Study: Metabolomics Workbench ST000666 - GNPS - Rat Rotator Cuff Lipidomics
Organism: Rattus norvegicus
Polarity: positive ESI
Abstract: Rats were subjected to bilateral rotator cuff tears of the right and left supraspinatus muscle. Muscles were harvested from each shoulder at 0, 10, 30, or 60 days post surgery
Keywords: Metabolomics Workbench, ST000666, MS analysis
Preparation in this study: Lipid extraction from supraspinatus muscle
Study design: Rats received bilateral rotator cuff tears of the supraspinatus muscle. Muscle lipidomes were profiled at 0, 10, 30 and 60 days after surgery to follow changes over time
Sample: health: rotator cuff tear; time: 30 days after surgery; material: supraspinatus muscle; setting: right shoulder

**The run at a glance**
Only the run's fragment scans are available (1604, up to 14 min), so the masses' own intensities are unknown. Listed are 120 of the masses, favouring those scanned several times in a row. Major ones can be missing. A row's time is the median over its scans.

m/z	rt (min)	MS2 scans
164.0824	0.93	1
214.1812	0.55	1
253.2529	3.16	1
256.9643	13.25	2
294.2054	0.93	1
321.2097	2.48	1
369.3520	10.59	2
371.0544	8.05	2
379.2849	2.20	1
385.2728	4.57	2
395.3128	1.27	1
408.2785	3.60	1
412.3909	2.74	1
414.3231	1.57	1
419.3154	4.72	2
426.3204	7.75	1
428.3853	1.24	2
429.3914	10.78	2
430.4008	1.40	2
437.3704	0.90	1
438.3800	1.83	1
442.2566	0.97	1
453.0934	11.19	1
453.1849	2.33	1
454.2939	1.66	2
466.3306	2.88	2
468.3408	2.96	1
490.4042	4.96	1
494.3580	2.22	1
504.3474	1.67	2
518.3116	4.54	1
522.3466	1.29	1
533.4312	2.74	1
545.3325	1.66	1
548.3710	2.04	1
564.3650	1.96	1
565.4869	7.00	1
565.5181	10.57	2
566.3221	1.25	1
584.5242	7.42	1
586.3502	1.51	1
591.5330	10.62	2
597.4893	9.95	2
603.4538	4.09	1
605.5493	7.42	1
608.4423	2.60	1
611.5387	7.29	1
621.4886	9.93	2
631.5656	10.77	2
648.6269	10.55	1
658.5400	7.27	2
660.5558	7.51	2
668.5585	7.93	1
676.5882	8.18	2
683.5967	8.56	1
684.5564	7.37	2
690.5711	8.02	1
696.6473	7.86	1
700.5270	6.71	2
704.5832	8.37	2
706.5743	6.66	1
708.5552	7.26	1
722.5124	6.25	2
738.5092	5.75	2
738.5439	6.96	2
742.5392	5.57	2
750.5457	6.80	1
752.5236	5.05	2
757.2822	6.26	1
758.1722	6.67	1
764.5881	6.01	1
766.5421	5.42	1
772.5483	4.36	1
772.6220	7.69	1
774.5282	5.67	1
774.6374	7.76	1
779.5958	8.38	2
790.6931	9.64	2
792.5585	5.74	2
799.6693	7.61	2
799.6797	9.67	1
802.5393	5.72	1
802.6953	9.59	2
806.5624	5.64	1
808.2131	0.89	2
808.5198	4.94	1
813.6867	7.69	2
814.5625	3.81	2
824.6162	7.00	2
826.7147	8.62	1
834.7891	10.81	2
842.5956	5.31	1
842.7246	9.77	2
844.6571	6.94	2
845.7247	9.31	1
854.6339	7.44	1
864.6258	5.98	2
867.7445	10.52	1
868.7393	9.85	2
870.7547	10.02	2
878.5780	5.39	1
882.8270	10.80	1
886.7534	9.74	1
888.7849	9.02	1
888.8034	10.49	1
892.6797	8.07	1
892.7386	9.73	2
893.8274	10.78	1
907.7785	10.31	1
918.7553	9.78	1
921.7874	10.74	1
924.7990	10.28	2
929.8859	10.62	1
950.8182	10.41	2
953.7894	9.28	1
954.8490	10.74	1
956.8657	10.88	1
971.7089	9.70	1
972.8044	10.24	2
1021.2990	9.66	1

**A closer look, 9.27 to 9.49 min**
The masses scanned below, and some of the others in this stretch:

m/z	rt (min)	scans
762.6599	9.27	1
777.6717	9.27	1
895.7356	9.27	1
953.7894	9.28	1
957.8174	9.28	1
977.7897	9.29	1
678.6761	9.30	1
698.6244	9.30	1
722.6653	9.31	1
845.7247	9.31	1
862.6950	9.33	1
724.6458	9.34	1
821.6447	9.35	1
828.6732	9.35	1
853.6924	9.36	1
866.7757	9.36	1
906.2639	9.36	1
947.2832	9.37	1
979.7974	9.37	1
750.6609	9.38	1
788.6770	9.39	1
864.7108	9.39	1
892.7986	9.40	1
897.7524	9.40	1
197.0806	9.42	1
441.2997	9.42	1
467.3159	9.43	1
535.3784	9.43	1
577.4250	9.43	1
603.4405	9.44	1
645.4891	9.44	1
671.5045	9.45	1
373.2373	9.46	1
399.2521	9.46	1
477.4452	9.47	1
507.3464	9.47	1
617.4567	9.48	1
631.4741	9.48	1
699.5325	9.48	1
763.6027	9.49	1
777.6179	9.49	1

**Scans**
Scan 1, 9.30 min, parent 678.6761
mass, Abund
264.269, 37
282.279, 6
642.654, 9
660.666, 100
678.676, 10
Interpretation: [M+H]+ of Cer 18:1;O2/26:0, C44H87NO3 (rule-based lipid annotation).
Peaks:
m/z 264.269 C18H34N+
m/z 282.279 C18H36NO+
m/z 642.654 C44H84NO+
m/z 660.666 C44H86NO2+
m/z 678.676 C44H88NO3+ (precursor)

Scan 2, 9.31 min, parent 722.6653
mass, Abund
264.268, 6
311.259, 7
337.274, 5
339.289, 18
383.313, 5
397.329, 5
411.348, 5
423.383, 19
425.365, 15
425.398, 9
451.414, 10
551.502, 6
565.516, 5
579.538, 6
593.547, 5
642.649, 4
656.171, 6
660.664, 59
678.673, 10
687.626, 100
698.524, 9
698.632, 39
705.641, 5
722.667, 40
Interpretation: The ion is C45H88NO5+. Likely class: Glycerolipids.
Peaks:
m/z 264.268 C18H34N+
m/z 311.259 C19H35O3+
m/z 337.274 C21H37O3+
m/z 339.289 C21H39O3+
m/z 397.329 C24H45O4+
m/z 411.348 C25H47O4+
m/z 423.383 C27H51O3+
m/z 425.365 C26H49O4+
m/z 425.398 C27H53O3+
m/z 451.414 C29H55O3+
m/z 551.502 C35H67O4+
m/z 565.516 C36H69O4+
m/z 579.538 C37H71O4+
m/z 593.547 C38H73O4+
m/z 660.664 C44H86NO2+
m/z 678.673 C44H88NO3+
m/z 687.626 C45H83O4+
m/z 705.641 C45H85O5+
m/z 722.667 C45H88NO5+ (precursor)

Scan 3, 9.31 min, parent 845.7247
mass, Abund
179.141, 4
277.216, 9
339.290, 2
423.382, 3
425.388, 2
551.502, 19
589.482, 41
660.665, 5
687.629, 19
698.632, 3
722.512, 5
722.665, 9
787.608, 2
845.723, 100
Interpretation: Best ion formula, uncertain: C53H97O7+.
Peaks:
m/z 277.216 C18H29O2+
m/z 339.290 C21H39O3+
m/z 423.382 C27H51O3+
m/z 551.502 C35H67O4+
m/z 589.482 C37H65O5+
m/z 687.629 C45H83O4+
m/z 845.723 C53H97O7+ (precursor)

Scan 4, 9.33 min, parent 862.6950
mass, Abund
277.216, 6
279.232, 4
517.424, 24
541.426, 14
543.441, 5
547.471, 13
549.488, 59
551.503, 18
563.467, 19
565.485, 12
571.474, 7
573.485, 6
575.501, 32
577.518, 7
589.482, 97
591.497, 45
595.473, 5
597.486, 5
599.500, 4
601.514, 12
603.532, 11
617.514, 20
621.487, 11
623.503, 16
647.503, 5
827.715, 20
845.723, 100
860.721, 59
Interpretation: The ion is C55H92NO6+. Likely class: Glycerolipids.
Peaks:
m/z 277.216 C18H29O2+
m/z 279.232 C18H31O2+
m/z 517.424 C33H57O4+
m/z 541.426 C35H57O4+
m/z 543.441 C35H59O4+
m/z 547.471 C35H63O4+
m/z 549.488 C35H65O4+
m/z 551.503 C35H67O4+
m/z 563.467 C35H63O5+
m/z 571.474 C37H63O4+
m/z 573.485 C37H65O4+
m/z 575.501 C37H67O4+
m/z 577.518 C37H69O4+
m/z 589.482 C37H65O5+
m/z 591.497 C37H67O5+
m/z 595.473 C39H63O4+
m/z 597.486 C39H65O4+
m/z 599.500 C39H67O4+
m/z 603.532 C39H71O4+
m/z 617.514 C39H69O5+
m/z 621.487 C41H65O4+
m/z 623.503 C41H67O4+
m/z 647.503 C43H67O4+

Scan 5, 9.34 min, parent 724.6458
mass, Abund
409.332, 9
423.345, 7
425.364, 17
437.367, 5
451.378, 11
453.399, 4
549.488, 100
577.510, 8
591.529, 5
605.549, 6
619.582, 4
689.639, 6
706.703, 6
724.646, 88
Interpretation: [M+NH4]+ of TG 41:1, C44H82O6 (rule-based lipid annotation).
Peaks:
m/z 409.332 C25H45O4+
m/z 423.345 C26H47O4+
m/z 425.364 C26H49O4+
m/z 451.378 C28H51O4+
m/z 549.488 C35H65O4+
m/z 605.549 C39H73O4+
m/z 724.646 C44H86NO6+ (precursor)

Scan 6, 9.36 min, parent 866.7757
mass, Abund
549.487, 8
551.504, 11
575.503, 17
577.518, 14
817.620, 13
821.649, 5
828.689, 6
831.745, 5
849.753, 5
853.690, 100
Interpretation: The ion is C53H104NO7+. A better scan would help confirm this. Much of the strong signal is not assigned to this ion.

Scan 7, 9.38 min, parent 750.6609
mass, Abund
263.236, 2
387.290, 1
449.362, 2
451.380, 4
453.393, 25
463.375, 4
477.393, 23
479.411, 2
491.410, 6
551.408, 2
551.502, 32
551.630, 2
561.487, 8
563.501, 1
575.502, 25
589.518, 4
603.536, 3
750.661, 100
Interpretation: triacylglycerol; TG 43:2; C46H84O6; [M+NH4]+.
Peaks:
m/z 263.236 C18H31O+
m/z 387.290 C25H39O3+
m/z 449.362 C28H49O4+
m/z 451.380 C28H51O4+
m/z 453.393 C28H53O4+
m/z 477.393 C30H53O4+
m/z 479.411 C30H55O4+
m/z 491.410 C31H55O4+
m/z 551.502 C35H67O4+
m/z 561.487 C36H65O4+
m/z 563.501 C36H67O4+
m/z 575.502 C37H67O4+
m/z 589.518 C38H69O4+
m/z 603.536 C39H71O4+
m/z 750.661 C46H88NO6+ (precursor)

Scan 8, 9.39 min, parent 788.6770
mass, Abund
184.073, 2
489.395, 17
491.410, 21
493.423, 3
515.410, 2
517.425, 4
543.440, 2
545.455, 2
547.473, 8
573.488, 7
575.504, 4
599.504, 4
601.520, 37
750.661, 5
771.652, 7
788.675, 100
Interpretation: [M+NH4]+ of TG 46:4, C49H86O6 (rule-based lipid annotation). Only the total of carbons and double bonds is known.
Peaks:
m/z 489.395 C31H53O4+
m/z 491.410 C31H55O4+
m/z 493.423 C31H57O4+
m/z 515.410 C33H55O4+
m/z 517.425 C33H57O4+
m/z 543.440 C35H59O4+
m/z 545.455 C35H61O4+
m/z 547.473 C35H63O4+
m/z 573.488 C37H65O4+
m/z 575.504 C37H67O4+
m/z 599.504 C39H67O4+
m/z 601.520 C39H69O4+
m/z 750.661 C46H88NO6+
m/z 771.652 C49H87O6+
m/z 788.675 C49H90NO6+ (precursor)

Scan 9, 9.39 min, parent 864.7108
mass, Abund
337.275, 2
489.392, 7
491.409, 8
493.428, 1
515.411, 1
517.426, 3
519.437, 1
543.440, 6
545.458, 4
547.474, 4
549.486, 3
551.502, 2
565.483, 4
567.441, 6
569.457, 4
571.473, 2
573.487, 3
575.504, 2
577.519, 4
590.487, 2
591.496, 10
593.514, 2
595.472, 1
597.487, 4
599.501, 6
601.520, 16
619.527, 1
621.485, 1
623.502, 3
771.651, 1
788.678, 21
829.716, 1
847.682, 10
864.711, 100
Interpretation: Best ion formula, uncertain: C55H94NO6+. Likely class: Glycerolipids.
Peaks:
m/z 337.275 C21H37O3+
m/z 489.392 C31H53O4+
m/z 491.409 C31H55O4+
m/z 515.411 C33H55O4+
m/z 517.426 C33H57O4+
m/z 543.440 C35H59O4+
m/z 545.458 C35H61O4+
m/z 547.474 C35H63O4+
m/z 549.486 C35H65O4+
m/z 551.502 C35H67O4+
m/z 565.483 C35H65O5+
m/z 567.441 C37H59O4+
m/z 569.457 C37H61O4+
m/z 571.473 C37H63O4+
m/z 573.487 C37H65O4+
m/z 575.504 C37H67O4+
m/z 577.519 C37H69O4+
m/z 591.496 C37H67O5+
m/z 593.514 C37H69O5+
m/z 595.472 C39H63O4+
m/z 597.487 C39H65O4+
m/z 599.501 C39H67O4+
m/z 601.520 C39H69O4+
m/z 619.527 C39H71O5+
m/z 621.485 C41H65O4+
m/z 623.502 C41H67O4+
m/z 771.651 C49H87O6+
m/z 788.678 C49H90NO6+
m/z 847.682 C55H91O6+
m/z 864.711 C55H94NO6+ (precursor)

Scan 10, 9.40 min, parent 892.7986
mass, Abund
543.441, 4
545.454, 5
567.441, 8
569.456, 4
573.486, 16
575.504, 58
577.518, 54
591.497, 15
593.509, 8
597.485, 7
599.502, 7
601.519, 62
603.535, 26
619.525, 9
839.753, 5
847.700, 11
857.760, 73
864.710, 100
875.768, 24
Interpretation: Best ion formula, uncertain: C55H106NO7+. A better scan would help confirm this.
Peaks:
m/z 575.504 C37H67O4+
m/z 577.518 C37H69O4+
m/z 591.497 C37H67O5+
m/z 603.535 C39H71O4+
m/z 839.753 C55H99O5+
m/z 857.760 C55H101O6+
m/z 875.768 C55H103O7+

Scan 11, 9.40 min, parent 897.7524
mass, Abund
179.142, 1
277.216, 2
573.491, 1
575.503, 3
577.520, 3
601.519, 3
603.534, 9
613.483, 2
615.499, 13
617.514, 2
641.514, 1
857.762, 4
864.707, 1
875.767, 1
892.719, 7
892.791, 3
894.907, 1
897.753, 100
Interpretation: Ion C55H102NaO7+, likely [M+Na]+ of C55H102O7; structure open.
Peaks:
m/z 179.142 C12H19O+
m/z 277.216 C18H29O2+
m/z 613.483 C37H66NaO5+
m/z 641.514 C39H70NaO5+
m/z 857.762 C55H101O6+
m/z 897.753 C55H102NaO7+ (precursor)

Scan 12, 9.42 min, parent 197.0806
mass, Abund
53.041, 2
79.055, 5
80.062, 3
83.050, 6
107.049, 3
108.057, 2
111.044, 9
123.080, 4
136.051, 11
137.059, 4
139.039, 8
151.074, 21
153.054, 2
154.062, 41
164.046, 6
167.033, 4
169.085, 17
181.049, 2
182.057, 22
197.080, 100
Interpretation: The ion is C10H13O4+.
Peaks:
m/z 79.055 C6H7+
m/z 83.050 C5H7O+
m/z 107.049 C7H7O+
m/z 111.044 C6H7O2+
m/z 123.080 C8H11O+
m/z 136.051 C8H8O2+•
m/z 137.059 C8H9O2+
m/z 139.039 C7H7O3+
m/z 151.074 C9H11O2+
m/z 153.054 C8H9O3+
m/z 154.062 C8H10O3+•
m/z 169.085 C9H13O3+
m/z 181.049 C9H9O4+
m/z 182.057 C9H10O4+•
m/z 197.080 C10H13O4+ (precursor)

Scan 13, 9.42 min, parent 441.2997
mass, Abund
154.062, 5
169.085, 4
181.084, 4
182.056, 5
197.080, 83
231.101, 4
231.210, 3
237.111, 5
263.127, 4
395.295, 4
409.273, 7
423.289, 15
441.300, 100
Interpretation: Best ion formula, uncertain: C28H41O4+.
Peaks:
m/z 169.085 C9H13O3+
m/z 197.080 C10H13O4+
m/z 231.101 C14H15O3+
m/z 231.210 C17H27+
m/z 237.111 C13H17O4+
m/z 263.127 C15H19O4+
m/z 395.295 C27H39O2+
m/z 409.273 C27H37O3+
m/z 423.289 C28H39O3+
m/z 441.300 C28H41O4+ (precursor)

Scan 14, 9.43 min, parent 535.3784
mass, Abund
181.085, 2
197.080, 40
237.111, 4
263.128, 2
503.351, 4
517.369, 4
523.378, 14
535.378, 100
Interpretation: Mass differences fit H2O to 517.369. Formula candidates: C35H51O4+ 0.87. Under C35H51O4+: assigned ions: 517.369 C35H49O3+, 503.351 C34H47O3+, 263.128 C15H19O4+, 237.111 C13H17O4+, 197.080 C10H13O4+, 181.085 C10H13O3+. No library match.

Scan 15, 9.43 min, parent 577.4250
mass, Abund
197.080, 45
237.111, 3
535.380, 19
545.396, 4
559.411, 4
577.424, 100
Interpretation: Formula only (level 4): ion C38H57O4+; adduct uncertain.
Peaks:
m/z 197.080 C10H13O4+
m/z 535.380 C35H51O4+
m/z 545.396 C37H53O3+
m/z 577.424 C38H57O4+ (precursor)

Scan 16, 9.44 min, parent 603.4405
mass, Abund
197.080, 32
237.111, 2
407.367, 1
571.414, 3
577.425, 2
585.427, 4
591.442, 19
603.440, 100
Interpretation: Mass differences fit H2O to 585.427, CH4O to 571.414. Formula candidates: C40H59O4+ 0.83. If right, neutral C40H58O4, [M+H]+. Under C40H59O4+: fragments: 585.427 C40H57O3+, 577.425 C38H57O4+, 571.414 C39H55O3+, 407.367 C30H47+, 237.111 C13H17O4+, 197.080 C10H13O4+. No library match.

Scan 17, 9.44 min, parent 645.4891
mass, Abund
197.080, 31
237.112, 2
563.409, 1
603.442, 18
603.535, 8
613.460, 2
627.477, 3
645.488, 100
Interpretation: Best ion formula, uncertain: C43H65O4+. Likely class: Prenol lipids.
Peaks:
m/z 197.080 C10H13O4+
m/z 237.112 C13H17O4+
m/z 563.409 C37H55O4+
m/z 603.442 C40H59O4+
m/z 613.460 C42H61O3+
m/z 627.477 C43H63O3+
m/z 645.488 C43H65O4+ (precursor)

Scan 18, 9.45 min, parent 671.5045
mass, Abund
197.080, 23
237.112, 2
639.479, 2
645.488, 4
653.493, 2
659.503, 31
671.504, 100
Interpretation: Formula candidates: C45H67O4+ 0.75. If right, neutral C45H66O4, [M+H]+. Under C45H67O4+: assigned ions: 653.493 C45H65O3+, 645.488 C43H65O4+, 639.479 C44H63O3+, 237.112 C13H17O4+, 197.080 C10H13O4+. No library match.

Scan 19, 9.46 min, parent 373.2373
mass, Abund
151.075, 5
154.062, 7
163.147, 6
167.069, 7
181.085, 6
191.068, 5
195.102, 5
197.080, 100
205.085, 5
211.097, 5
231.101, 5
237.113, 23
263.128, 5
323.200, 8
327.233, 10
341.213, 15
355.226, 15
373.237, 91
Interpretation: The ion is C23H33O4+.
Peaks:
m/z 151.075 C9H11O2+
m/z 163.147 C12H19+
m/z 167.069 C9H11O3+
m/z 181.085 C10H13O3+
m/z 195.102 C11H15O3+
m/z 197.080 C10H13O4+
m/z 205.085 C12H13O3+
m/z 211.097 C11H15O4+
m/z 231.101 C14H15O3+
m/z 237.113 C13H17O4+
m/z 263.128 C15H19O4+
m/z 323.200 C22H27O2+
m/z 327.233 C22H31O2+
m/z 341.213 C22H29O3+
m/z 355.226 C23H31O3+
m/z 373.237 C23H33O4+ (precursor)

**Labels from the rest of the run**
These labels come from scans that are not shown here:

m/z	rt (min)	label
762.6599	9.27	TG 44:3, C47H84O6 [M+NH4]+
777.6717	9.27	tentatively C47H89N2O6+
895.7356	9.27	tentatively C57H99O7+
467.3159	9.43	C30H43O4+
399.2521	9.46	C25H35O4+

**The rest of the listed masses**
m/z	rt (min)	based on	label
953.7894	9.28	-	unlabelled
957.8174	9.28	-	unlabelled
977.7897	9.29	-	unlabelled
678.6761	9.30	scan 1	Cer 18:1;O2/26:0, C44H87NO3 [M+H]+
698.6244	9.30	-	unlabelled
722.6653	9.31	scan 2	C45H88NO5+
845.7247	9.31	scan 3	tentatively C53H97O7+
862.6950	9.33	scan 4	C55H92NO6+
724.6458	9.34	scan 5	TG 41:1, C44H82O6 [M+NH4]+
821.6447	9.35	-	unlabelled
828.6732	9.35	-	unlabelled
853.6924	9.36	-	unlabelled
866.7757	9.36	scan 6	probably C53H104NO7+ (the spectrum may be mixed)
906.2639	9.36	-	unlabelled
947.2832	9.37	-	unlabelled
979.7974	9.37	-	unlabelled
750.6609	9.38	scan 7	TG 43:2, C46H84O6 [M+NH4]+
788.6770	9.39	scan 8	TG 46:4, C49H86O6 [M+NH4]+
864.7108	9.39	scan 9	tentatively C55H94NO6+
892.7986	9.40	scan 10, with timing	probably [M+NH4]+ of the molecule that gives 897.7524 (C55H102O7)
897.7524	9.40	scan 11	probably C55H102O7 [M+Na]+
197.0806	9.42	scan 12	C10H13O4+
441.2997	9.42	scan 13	tentatively C28H41O4+
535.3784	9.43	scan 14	unlabelled
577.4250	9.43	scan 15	C38H57O4+
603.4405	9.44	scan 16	unlabelled
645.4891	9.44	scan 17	tentatively C43H65O4+
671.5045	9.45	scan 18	unlabelled
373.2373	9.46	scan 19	C23H33O4+
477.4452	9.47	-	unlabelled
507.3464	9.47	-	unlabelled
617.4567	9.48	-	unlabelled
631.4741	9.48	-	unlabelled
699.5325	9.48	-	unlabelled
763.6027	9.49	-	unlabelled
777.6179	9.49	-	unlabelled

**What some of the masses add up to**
- At 9.40 min, 2 masses probably come from one molecule, C55H102O7: 897.7524 [M+Na]+ and 892.7986 [M+NH4]+.